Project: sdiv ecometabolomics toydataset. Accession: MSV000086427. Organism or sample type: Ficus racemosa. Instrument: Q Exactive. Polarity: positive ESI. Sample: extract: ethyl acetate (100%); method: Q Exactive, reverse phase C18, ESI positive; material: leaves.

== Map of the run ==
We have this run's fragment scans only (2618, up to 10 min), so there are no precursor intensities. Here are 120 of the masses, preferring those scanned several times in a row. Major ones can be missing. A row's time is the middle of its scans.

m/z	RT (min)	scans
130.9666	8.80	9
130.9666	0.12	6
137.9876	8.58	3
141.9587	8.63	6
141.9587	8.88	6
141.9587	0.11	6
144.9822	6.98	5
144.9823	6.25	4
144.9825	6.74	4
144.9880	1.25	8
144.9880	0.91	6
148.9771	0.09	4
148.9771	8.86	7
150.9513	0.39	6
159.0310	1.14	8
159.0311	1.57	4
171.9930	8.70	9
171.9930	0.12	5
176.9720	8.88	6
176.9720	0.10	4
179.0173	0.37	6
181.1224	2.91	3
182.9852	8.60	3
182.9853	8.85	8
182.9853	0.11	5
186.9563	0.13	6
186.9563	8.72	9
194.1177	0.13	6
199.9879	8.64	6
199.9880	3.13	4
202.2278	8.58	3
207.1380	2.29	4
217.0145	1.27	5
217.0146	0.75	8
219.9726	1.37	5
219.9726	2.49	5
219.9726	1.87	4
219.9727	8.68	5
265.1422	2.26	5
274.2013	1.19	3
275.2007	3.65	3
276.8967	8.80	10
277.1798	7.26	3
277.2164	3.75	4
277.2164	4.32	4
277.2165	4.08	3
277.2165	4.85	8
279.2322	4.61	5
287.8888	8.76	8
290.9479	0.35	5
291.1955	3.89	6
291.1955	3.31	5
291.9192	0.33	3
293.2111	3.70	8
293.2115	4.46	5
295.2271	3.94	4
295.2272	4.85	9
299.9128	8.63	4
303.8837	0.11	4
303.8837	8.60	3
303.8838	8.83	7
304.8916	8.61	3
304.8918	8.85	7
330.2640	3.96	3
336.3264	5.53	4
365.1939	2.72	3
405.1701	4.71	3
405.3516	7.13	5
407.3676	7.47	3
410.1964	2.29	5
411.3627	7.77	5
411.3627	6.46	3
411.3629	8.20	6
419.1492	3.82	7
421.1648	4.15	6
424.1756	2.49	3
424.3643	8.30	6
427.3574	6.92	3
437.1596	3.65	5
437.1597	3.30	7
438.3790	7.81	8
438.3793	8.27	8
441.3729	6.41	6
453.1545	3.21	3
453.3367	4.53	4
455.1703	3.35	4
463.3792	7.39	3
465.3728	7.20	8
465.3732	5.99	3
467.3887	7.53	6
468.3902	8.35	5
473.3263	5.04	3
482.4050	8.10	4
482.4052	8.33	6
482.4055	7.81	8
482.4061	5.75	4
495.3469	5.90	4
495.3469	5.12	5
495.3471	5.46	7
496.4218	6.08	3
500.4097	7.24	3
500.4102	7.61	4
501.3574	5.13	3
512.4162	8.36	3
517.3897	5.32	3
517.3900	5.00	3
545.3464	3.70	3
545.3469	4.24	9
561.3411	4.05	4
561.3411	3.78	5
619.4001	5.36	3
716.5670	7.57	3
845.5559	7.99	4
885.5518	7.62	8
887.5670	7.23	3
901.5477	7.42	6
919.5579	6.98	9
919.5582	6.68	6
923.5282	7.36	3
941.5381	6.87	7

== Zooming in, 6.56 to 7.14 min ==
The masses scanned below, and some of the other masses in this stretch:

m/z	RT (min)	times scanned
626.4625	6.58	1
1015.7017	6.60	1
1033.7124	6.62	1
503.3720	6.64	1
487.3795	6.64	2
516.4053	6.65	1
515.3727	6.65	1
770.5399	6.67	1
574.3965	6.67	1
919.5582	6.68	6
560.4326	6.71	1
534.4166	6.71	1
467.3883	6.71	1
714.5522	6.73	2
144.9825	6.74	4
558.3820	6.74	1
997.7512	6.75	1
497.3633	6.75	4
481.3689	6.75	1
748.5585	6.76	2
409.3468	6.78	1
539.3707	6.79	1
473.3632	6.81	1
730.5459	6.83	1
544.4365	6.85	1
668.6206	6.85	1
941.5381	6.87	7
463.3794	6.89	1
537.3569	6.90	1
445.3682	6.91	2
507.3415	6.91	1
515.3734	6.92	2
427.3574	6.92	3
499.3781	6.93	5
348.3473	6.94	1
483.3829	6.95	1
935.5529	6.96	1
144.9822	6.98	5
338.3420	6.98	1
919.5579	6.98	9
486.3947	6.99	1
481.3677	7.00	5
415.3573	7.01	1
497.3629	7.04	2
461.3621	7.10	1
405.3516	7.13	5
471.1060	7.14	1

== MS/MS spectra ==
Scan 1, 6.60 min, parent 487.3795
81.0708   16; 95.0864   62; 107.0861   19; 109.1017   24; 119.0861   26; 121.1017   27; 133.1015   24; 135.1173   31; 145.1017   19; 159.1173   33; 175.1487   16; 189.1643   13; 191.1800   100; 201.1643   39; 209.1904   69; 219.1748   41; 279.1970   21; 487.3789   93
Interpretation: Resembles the [M+H]+ spectrum of 4,5,9,9,13,20,20-heptamethyl-24-oxahexacyclo[17.3.2.0<1,18>.0<4,17>.0<5,14>.0< 8,13>]tetracos-10-yl acetate (CC(=O)OC1CCC2(C)C(CCC3(C)C2CCC2C4C5OCC4(CCC5(C)C)CCC23C)C1(C)C, m/z 485.3989); the precursor differs by +O -CH2. 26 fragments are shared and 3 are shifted. Ion C31H51O4+, neutral C31H50O4. The link is tentative.
Peak assignments: 81.0708 = C6H9+; 95.0864 = C7H11+; 107.0861 = C8H11+; 109.1017 = C8H13+; 119.0861 = C9H11+; 135.1173 = C10H15+; 145.1017 = C11H13+; 159.1173 = C12H15+; 175.1487 = C13H19+; 189.1643 = C14H21+; 191.1800 = C14H23+; 201.1643 = C15H21+; 219.1748 = C15H23O+; 487.3789 = precursor

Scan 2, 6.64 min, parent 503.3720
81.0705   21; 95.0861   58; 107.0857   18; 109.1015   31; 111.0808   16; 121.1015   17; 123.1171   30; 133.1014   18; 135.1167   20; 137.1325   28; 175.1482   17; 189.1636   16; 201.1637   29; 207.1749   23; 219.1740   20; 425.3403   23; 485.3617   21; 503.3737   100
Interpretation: Ion formula C31H51O5+; adduct and structure open. (p = 0.99).
Peak assignments: 81.0705 = C6H9+; 95.0861 = C7H11+; 107.0857 = C8H11+; 109.1015 = C8H13+; 111.0808 = C7H11O+; 123.1171 = C9H15+; 135.1167 = C10H15+; 137.1325 = C10H17+; 175.1482 = C13H19+; 201.1637 = C15H21+; 207.1749 = C14H23O+; 503.3737 = precursor

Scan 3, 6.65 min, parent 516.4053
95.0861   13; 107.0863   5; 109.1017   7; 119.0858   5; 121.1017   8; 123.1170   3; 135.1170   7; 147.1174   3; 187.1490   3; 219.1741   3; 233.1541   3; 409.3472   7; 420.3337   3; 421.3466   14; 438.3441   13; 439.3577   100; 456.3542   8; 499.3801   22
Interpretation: [M+NH4]+ of C32H50O4. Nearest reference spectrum 2a-Acetoxy-3,22-stictandione, CC(=O)OC1CC2(C)C(CCC3(C)C2CCC2C4(C)CCC(C)(C)C(=O)C4CCC23C)C(C)(C)C1=O; the fit is partial, so an isomer is as likely.
Peak assignments: 95.0861 = C7H11+; 107.0863 = C8H11+; 109.1017 = C8H13+; 119.0858 = C9H11+; 123.1170 = C9H15+; 135.1170 = C10H15+; 147.1174 = C11H15+; 187.1490 = C14H19+; 439.3577 = C30H47O2+ (loss of C2H7NO2); 499.3801 = C32H51O4+ (loss of NH3)

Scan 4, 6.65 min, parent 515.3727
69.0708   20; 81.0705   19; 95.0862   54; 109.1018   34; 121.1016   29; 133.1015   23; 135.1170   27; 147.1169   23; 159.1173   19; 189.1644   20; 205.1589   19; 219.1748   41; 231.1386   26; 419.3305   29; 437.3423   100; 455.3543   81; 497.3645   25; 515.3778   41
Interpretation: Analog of 2a-Acetoxy-3,22-stictandione (CC(=O)OC1CC2(C)C(CCC3(C)C2CCC2C4(C)CCC(C)(C)C(=O)C4CCC23C)C(C)(C)C1=O); mass difference +15.9949, +O. (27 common, 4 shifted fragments) Formula C32H50O5, [M+H]+. The formula is firmer than the structure.
Peak assignments: 69.0708 = C5H9+; 81.0705 = C6H9+; 95.0862 = C7H11+; 109.1018 = C8H13+; 135.1170 = C10H15+; 147.1169 = C11H15+; 159.1173 = C12H15+; 189.1644 = C14H21+; 205.1589 = C14H21O+; 219.1748 = C15H23O+; 437.3423 = C30H45O2+ (loss of C2H6O3); 455.3543 = C30H47O3+ (loss of C2H4O2); 515.3778 = precursor

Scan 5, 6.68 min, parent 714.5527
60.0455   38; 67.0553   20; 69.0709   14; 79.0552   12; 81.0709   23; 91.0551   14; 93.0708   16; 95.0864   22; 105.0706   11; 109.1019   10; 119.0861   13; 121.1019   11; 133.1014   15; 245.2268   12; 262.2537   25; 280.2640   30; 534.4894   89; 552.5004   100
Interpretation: Ion C40H76NO9+, likely [M+H]+ of C40H75NO9; structure open. (p = 0.91).
Peak assignments: 60.0455 = C2H6NO+; 67.0553 = C5H7+; 69.0709 = C5H9+; 79.0552 = C6H7+; 81.0709 = C6H9+; 91.0551 = C7H7+; 93.0708 = C7H9+; 95.0864 = C7H11+; 105.0706 = C8H9+; 109.1019 = C8H13+; 119.0861 = C9H11+; 245.2268 = C18H29+; 262.2537 = C18H32N+; 280.2640 = C18H34NO+; 534.4894 = C34H64NO3+; 552.5004 = C34H66NO4+

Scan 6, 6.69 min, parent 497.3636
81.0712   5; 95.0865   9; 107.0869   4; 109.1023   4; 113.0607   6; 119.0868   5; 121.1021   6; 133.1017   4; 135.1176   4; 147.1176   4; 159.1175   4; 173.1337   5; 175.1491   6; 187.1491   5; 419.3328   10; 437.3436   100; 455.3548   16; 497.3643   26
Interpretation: Ion formula C32H49O4+; adduct and structure open. (p = 1.00).
Peak assignments: 81.0712 = C6H9+; 95.0865 = C7H11+; 109.1023 = C8H13+; 113.0607 = C6H9O2+; 119.0868 = C9H11+; 173.1337 = C13H17+; 175.1491 = C13H19+; 187.1491 = C14H19+; 419.3328 = C30H43O+ (loss of C2H6O3); 437.3436 = C30H45O2+ (loss of C2H4O2); 455.3548 = C30H47O3+ (loss of C2H2O); 497.3643 = precursor

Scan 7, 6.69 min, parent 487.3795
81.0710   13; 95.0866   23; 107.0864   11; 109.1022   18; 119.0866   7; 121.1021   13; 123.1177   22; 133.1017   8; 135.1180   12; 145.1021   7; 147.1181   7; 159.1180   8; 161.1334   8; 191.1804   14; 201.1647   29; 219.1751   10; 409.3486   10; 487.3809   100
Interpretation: Ion formula C31H51O4+; adduct and structure open. (p = 1.00).
Peak assignments: 81.0710 = C6H9+; 95.0866 = C7H11+; 107.0864 = C8H11+; 109.1022 = C8H13+; 119.0866 = C9H11+; 123.1177 = C9H15+; 135.1180 = C10H15+; 145.1021 = C11H13+; 147.1181 = C11H15+; 159.1180 = C12H15+; 161.1334 = C12H17+; 191.1804 = C14H23+; 201.1647 = C15H21+; 219.1751 = C15H23O+; 409.3486 = C29H45O+ (loss of C2H6O3); 487.3809 = precursor

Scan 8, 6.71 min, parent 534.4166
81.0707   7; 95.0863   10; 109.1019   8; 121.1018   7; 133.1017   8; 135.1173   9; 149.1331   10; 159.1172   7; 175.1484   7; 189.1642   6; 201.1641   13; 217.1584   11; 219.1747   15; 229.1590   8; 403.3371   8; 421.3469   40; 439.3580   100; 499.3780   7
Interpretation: Ion formula C32H56NO5+; adduct and structure open. (p = 1.00). Class: Prenol lipids.
Peak assignments: 81.0707 = C6H9+; 95.0863 = C7H11+; 109.1019 = C8H13+; 135.1173 = C10H15+; 149.1331 = C11H17+; 159.1172 = C12H15+; 175.1484 = C13H19+; 189.1642 = C14H21+; 201.1641 = C15H21+; 219.1747 = C15H23O+; 229.1590 = C16H21O+; 403.3371 = C30H43+; 421.3469 = C30H45O+; 439.3580 = C30H47O2+

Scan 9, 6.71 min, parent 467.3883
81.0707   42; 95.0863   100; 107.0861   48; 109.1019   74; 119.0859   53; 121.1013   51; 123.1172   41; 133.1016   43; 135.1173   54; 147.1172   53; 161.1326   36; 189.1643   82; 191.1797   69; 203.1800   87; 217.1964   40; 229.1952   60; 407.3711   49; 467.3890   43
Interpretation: Ion formula C32H51O2+; adduct and structure open. (p = 1.00). Class: Prenol lipids.
Peak assignments: 81.0707 = C6H9+; 95.0863 = C7H11+; 107.0861 = C8H11+; 109.1019 = C8H13+; 119.0859 = C9H11+; 123.1172 = C9H15+; 135.1173 = C10H15+; 147.1172 = C11H15+; 161.1326 = C12H17+; 189.1643 = C14H21+; 191.1797 = C14H23+; 203.1800 = C15H23+; 217.1964 = C16H25+; 229.1952 = C17H25+; 467.3890 = precursor

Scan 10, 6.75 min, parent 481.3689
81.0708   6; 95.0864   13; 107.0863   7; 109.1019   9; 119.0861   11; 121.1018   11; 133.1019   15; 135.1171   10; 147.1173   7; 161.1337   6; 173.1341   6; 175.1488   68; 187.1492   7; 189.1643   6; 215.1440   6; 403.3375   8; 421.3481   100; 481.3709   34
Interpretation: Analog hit: 4,5,9,9,13,20,20-heptamethyl-24-oxahexacyclo[17.3.2.0<1,18>.0<4,17>.0<5,14>.0< 8,13>]tetracos-10-yl acetate | CC(=O)OC1CCC2(C)C(CCC3(C)C2CCC2C4C5OCC4(CCC5(C)C)CCC23C)C1(C)C | [M+H-H2O]+ | delta +13.9793 | +O -H2. 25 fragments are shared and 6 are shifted. Ion formula C32H49O3+. The scaffold is a hypothesis.
Peak assignments: 81.0708 = C6H9+; 95.0864 = C7H11+; 107.0863 = C8H11+; 109.1019 = C8H13+; 119.0861 = C9H11+; 135.1171 = C10H15+; 147.1173 = C11H15+; 161.1337 = C12H17+; 173.1341 = C13H17+; 175.1488 = C13H19+; 187.1492 = C14H19+; 189.1643 = C14H21+; 215.1440 = C15H19O+; 421.3481 = C30H45O+ (loss of C2H4O2); 481.3709 = precursor

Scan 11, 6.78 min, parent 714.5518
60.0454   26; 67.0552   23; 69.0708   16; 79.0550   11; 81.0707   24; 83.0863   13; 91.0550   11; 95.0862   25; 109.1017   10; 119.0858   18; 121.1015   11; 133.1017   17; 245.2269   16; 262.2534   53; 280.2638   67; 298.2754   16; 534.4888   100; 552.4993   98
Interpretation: Ion formula C40H76NO9+; adduct and structure open. (p = 0.97). Class: Sphingolipids.
Peak assignments: 60.0454 = C2H6NO+; 67.0552 = C5H7+; 69.0708 = C5H9+; 79.0550 = C6H7+; 81.0707 = C6H9+; 83.0863 = C6H11+; 91.0550 = C7H7+; 95.0862 = C7H11+; 109.1017 = C8H13+; 119.0858 = C9H11+; 245.2269 = C18H29+; 262.2534 = C18H32N+; 280.2638 = C18H34NO+; 298.2754 = C18H36NO2+; 534.4888 = C34H64NO3+; 552.4993 = C34H66NO4+

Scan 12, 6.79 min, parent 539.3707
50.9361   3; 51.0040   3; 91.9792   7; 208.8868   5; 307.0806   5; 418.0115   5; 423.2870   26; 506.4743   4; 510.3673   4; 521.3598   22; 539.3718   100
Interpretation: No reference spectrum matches. Formula candidates: C29H51N2O7+ 0.34.

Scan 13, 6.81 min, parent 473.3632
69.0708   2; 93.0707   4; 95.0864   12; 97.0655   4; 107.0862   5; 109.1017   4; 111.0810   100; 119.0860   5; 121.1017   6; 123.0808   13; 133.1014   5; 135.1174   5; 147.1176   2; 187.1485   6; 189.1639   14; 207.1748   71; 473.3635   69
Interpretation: Ion formula C30H49O4+; adduct and structure open. (p = 1.00).
Peak assignments: 95.0864 = C7H11+; 107.0862 = C8H11+; 109.1017 = C8H13+; 111.0810 = C7H11O+; 119.0860 = C9H11+; 123.0808 = C8H11O+; 135.1174 = C10H15+; 187.1485 = C14H19+; 189.1639 = C14H21+; 207.1748 = C14H23O+; 473.3635 = precursor

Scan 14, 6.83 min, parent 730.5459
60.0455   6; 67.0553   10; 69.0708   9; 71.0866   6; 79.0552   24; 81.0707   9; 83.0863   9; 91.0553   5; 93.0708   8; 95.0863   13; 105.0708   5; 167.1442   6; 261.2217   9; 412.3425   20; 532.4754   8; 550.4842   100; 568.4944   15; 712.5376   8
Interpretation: Ion C40H76NO10+, likely [M+H]+ of C40H75NO10; structure open. (p = 0.90). Class: Sphingolipids.
Peak assignments: 60.0455 = C2H6NO+; 67.0553 = C5H7+; 69.0708 = C5H9+; 71.0866 = C5H11+; 79.0552 = C6H7+; 81.0707 = C6H9+; 83.0863 = C6H11+; 91.0553 = C7H7+; 93.0708 = C7H9+; 95.0863 = C7H11+; 105.0708 = C8H9+; 167.1442 = C11H19O+; 261.2217 = C18H29O+; 532.4754 = C34H62NO3+; 550.4842 = C34H64NO4+; 568.4944 = C34H66NO5+; 712.5376 = C40H74NO9+ (loss of H2O)

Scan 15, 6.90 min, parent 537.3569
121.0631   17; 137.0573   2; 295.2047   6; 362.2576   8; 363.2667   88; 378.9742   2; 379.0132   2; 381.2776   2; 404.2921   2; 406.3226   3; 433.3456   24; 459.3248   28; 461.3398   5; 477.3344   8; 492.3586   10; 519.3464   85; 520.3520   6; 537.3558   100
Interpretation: Ion C32H50NaO5+, likely [M+Na]+ of C32H50O5; structure open. Another ion of the same compound would help confirm this. (p = 0.85).
Peak assignments: 121.0631 = C6H10NaO+; 295.2047 = C19H28NaO+; 363.2667 = C24H36NaO+; 433.3456 = C29H46NaO+; 459.3248 = C30H44NaO2+ (loss of C2H6O3); 461.3398 = C30H46NaO2+ (loss of C2H4O3); 477.3344 = C30H46NaO3+ (loss of C2H4O2); 492.3586 = C31H49NaO3+•; 519.3464 = C32H48NaO4+ (loss of H2O); 537.3558 = precursor

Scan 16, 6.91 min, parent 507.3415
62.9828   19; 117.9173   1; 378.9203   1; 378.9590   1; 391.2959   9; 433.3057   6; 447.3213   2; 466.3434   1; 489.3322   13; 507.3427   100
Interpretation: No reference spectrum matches. Formula: undetermined. Mass differences fit H2O to 489.3322, C2H4O2 to 447.3213.

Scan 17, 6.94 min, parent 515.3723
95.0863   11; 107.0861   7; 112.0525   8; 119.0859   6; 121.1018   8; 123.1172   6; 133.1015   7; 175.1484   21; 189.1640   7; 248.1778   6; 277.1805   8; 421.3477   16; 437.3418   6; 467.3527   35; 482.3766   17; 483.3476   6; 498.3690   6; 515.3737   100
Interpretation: Ion C32H51O5+, likely [M+H]+ of C32H50O5; structure open. A better scan would help confirm this. (p = 0.82).
Peak assignments: 95.0863 = C7H11+; 107.0861 = C8H11+; 119.0859 = C9H11+; 123.1172 = C9H15+; 175.1484 = C13H19+; 189.1640 = C14H21+; 248.1778 = C16H24O2+•; 277.1805 = C17H25O3+; 421.3477 = C30H45O+ (loss of C2H6O4); 437.3418 = C30H45O2+ (loss of C2H6O3); 467.3527 = C31H47O3+ (loss of CH4O2); 483.3476 = C31H47O4+ (loss of CH4O); 515.3737 = precursor

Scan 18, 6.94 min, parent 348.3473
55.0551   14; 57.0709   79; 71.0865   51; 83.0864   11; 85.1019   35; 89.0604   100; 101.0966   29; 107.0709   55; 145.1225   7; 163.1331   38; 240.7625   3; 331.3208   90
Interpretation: Ion C20H46NO3+, likely [M+NH4]+ of C20H42O3; structure open. (p = 0.98). Class: Organooxygen compounds.
Peak assignments: 55.0551 = C4H7+; 57.0709 = C4H9+; 71.0865 = C5H11+; 83.0864 = C6H11+; 85.1019 = C6H13+; 101.0966 = C6H13O+; 107.0709 = C4H11O3+; 145.1225 = C8H17O2+; 163.1331 = C8H19O3+
Ranked candidates for C20H42O3 [M+NH4]+: 1-[2-(2-butoxyethoxy)ethoxy]dodecane, CCCCCCCCCCCCOCCOCCOCCCC, p=44%; none of these, p=56%

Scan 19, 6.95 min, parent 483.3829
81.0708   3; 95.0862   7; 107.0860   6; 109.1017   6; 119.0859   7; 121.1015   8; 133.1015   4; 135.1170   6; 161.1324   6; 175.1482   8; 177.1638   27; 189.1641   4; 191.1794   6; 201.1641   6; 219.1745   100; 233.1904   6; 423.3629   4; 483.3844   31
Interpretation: Ion C32H51O3+, likely [M+H]+ of C32H50O3; structure open. (p = 0.82). Class: Prenol lipids.
Peak assignments: 95.0862 = C7H11+; 107.0860 = C8H11+; 109.1017 = C8H13+; 119.0859 = C9H11+; 135.1170 = C10H15+; 161.1324 = C12H17+; 175.1482 = C13H19+; 177.1638 = C13H21+; 191.1794 = C14H23+; 201.1641 = C15H21+; 219.1745 = C15H23O+; 233.1904 = C16H25O+; 483.3844 = precursor

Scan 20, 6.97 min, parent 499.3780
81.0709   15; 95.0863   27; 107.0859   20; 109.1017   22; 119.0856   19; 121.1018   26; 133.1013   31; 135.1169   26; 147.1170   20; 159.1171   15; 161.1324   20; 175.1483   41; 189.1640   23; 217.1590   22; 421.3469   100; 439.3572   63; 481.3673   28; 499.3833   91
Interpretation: Ion formula C32H51O4+; adduct and structure open. (p = 1.00). Class: Prenol lipids.
Peak assignments: 81.0709 = C6H9+; 95.0863 = C7H11+; 107.0859 = C8H11+; 109.1017 = C8H13+; 119.0856 = C9H11+; 135.1169 = C10H15+; 147.1170 = C11H15+; 159.1171 = C12H15+; 161.1324 = C12H17+; 175.1483 = C13H19+; 189.1640 = C14H21+; 217.1590 = C15H21O+; 499.3833 = precursor

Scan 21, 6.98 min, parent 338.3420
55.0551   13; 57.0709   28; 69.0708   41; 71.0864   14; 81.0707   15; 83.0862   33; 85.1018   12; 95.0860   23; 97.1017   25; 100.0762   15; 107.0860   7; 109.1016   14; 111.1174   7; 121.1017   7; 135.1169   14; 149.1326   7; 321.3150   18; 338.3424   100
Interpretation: Tentatively the lipid FA 22:1 amide (C22H43NO, [M+H]+). (p = 0.57).
Peak assignments: 55.0551 = C4H7+; 57.0709 = C4H9+; 69.0708 = C5H9+; 71.0864 = C5H11+; 81.0707 = C6H9+; 83.0862 = C6H11+; 85.1018 = C6H13+; 95.0860 = C7H11+; 97.1017 = C7H13+; 100.0762 = C5H10NO+; 107.0860 = C8H11+; 109.1016 = C8H13+; 111.1174 = C8H15+; 135.1169 = C10H15+; 149.1326 = C11H17+; 338.3424 = precursor

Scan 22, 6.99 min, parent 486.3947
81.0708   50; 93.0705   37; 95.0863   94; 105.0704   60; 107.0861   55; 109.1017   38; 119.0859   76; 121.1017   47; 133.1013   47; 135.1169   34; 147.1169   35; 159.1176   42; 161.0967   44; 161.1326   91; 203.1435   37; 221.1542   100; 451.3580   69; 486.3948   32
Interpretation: Ion formula C31H52NO3+; adduct and structure open. (p = 0.97).
Peak assignments: 81.0708 = C6H9+; 93.0705 = C7H9+; 95.0863 = C7H11+; 105.0704 = C8H9+; 107.0861 = C8H11+; 109.1017 = C8H13+; 119.0859 = C9H11+; 135.1169 = C10H15+; 147.1169 = C11H15+; 159.1176 = C12H15+; 161.0967 = C11H13O+; 161.1326 = C12H17+; 203.1435 = C14H19O+; 221.1542 = C14H21O2+; 451.3580 = C31H47O2+ (loss of H2O + NH3); 486.3948 = precursor

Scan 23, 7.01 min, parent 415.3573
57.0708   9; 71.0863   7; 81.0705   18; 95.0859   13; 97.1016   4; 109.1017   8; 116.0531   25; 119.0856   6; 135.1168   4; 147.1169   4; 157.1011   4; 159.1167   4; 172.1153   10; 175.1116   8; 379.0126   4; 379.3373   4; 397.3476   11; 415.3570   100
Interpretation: Ion C28H47O2+, likely [M+H]+ of C28H46O2; structure open. (p = 0.78).
Peak assignments: 57.0708 = C4H9+; 71.0863 = C5H11+; 81.0705 = C6H9+; 95.0859 = C7H11+; 97.1016 = C7H13+; 109.1017 = C8H13+; 119.0856 = C9H11+; 135.1168 = C10H15+; 147.1169 = C11H15+; 157.1011 = C12H13+; 159.1167 = C12H15+; 175.1116 = C12H15O+; 379.3373 = C28H43+ (loss of 2 H2O); 397.3476 = C28H45O+ (loss of H2O); 415.3570 = precursor

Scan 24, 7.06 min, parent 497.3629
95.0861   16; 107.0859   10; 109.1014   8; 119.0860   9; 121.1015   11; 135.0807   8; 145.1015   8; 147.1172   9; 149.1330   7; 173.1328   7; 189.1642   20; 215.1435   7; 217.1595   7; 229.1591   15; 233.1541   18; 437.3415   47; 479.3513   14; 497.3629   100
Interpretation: Ion formula C32H49O4+; adduct and structure open. (p = 1.00).
Peak assignments: 95.0861 = C7H11+; 107.0859 = C8H11+; 109.1014 = C8H13+; 119.0860 = C9H11+; 135.0807 = C9H11O+; 145.1015 = C11H13+; 147.1172 = C11H15+; 149.1330 = C11H17+; 173.1328 = C13H17+; 189.1642 = C14H21+; 215.1435 = C15H19O+; 217.1595 = C15H21O+; 229.1591 = C16H21O+; 233.1541 = C15H21O2+; 497.3629 = precursor

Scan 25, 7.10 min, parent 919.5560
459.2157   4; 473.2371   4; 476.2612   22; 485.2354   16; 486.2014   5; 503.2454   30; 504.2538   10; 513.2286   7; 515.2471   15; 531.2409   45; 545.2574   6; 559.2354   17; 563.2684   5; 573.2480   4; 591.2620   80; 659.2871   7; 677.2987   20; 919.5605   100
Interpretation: Ion C55H75N4O8+, likely [M+H]+ of C55H74N4O8; structure open. (p = 0.77).
Peak assignments: 459.2157 = C24H31N2O7+; 476.2612 = C33H34NO2+; 513.2286 = C32H33O6+; 515.2471 = C33H31N4O2+; 591.2620 = C35H35N4O5+; 677.2987 = C39H41N4O7+; 919.5605 = precursor

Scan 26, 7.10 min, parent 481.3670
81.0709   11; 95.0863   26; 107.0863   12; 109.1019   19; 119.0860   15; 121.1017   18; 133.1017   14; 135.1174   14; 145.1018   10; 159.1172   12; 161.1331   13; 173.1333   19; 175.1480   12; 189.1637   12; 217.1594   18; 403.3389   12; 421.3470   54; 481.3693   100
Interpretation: Level 3: related to the [M+H-H2O]+ ion of methyl betulonate, C=C(C)C1CCC2(C(=O)OC)CCC3(C)C(CCC4C5(C)CCC(=O)C(C)(C)C5CCC43C)C12, with +CH2O (+30.0106 Da). (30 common, 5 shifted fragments) Ion formula C32H49O3+. The link is tentative.
Peak assignments: 81.0709 = C6H9+; 95.0863 = C7H11+; 107.0863 = C8H11+; 109.1019 = C8H13+; 119.0860 = C9H11+; 135.1174 = C10H15+; 145.1018 = C11H13+; 159.1172 = C12H15+; 161.1331 = C12H17+; 173.1333 = C13H17+; 175.1480 = C13H19+; 189.1637 = C14H21+; 217.1594 = C15H21O+; 421.3470 = C30H45O+ (loss of C2H4O2); 481.3693 = precursor

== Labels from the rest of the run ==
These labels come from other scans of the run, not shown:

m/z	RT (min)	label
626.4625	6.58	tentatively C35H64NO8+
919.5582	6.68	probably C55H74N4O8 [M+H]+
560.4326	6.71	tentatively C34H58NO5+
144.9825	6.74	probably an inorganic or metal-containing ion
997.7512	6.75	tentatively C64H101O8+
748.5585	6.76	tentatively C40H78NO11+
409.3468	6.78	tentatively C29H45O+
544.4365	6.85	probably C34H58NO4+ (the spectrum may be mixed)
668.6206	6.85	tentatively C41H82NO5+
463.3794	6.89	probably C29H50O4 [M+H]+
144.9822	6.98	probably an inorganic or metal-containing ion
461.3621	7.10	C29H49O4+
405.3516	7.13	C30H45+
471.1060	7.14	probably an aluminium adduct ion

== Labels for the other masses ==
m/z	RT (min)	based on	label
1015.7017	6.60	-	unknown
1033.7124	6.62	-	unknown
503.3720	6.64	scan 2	C31H51O5+
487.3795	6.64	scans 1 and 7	probably C31H50O4 [M+H]+
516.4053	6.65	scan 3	tentatively 2a-Acetoxy-3,22-stictandione or an isomer, C32H50O4 [M+NH4]+
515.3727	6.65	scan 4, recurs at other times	probably C32H50O5 [M+H]+ (perhaps background, or a peak's tail)
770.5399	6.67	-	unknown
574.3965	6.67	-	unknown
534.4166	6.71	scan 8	C32H56NO5+
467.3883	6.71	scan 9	C32H51O2+
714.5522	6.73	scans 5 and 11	probably C40H75NO9 [M+H]+
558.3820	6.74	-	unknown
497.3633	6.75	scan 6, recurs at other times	C32H49O4+ (perhaps background, or a peak's tail)
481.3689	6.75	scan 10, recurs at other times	C32H49O3+ (perhaps background, or a peak's tail)
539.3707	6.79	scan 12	unknown
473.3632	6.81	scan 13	C30H49O4+
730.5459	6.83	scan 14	probably C40H75NO10 [M+H]+
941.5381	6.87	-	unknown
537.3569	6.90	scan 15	probably C32H50O5 [M+Na]+
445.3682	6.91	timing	probably [M+H-H2O]+ of the molecule that gives 463.3794 (C29H50O4)
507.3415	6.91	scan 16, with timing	probably [M+2Na-H]+ of the molecule that gives 463.3794 (C29H50O4)
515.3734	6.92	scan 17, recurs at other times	probably C32H50O5 [M+H]+ (perhaps background, or a peak's tail)
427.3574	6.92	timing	probably [M+H-2H2O]+ of the molecule that gives 463.3794 (C29H50O4)
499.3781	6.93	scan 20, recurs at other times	C32H51O4+ (perhaps background, or a peak's tail)
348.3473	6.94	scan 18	probably C20H42O3 [M+NH4]+
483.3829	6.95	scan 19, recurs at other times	probably C32H50O3 [M+H]+ (perhaps background, or a peak's tail)
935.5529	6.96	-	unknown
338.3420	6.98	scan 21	tentatively FA 22:1 amide, C22H43NO [M+H]+, usually a lab contaminant
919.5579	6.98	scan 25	probably C55H74N4O8 [M+H]+
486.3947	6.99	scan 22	C31H52NO3+
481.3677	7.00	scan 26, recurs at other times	C32H49O3+ (perhaps background, or a peak's tail)
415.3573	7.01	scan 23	probably C28H46O2 [M+H]+
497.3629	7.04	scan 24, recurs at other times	C32H49O4+ (perhaps background, or a peak's tail)

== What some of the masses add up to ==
- At 6.89 min, 4 masses probably come from one molecule, C29H50O4: 463.3794 [M+H]+, 445.3682 [M+H-H2O]+, 427.3574 [M+H-2H2O]+ and 507.3415 [M+2Na-H]+.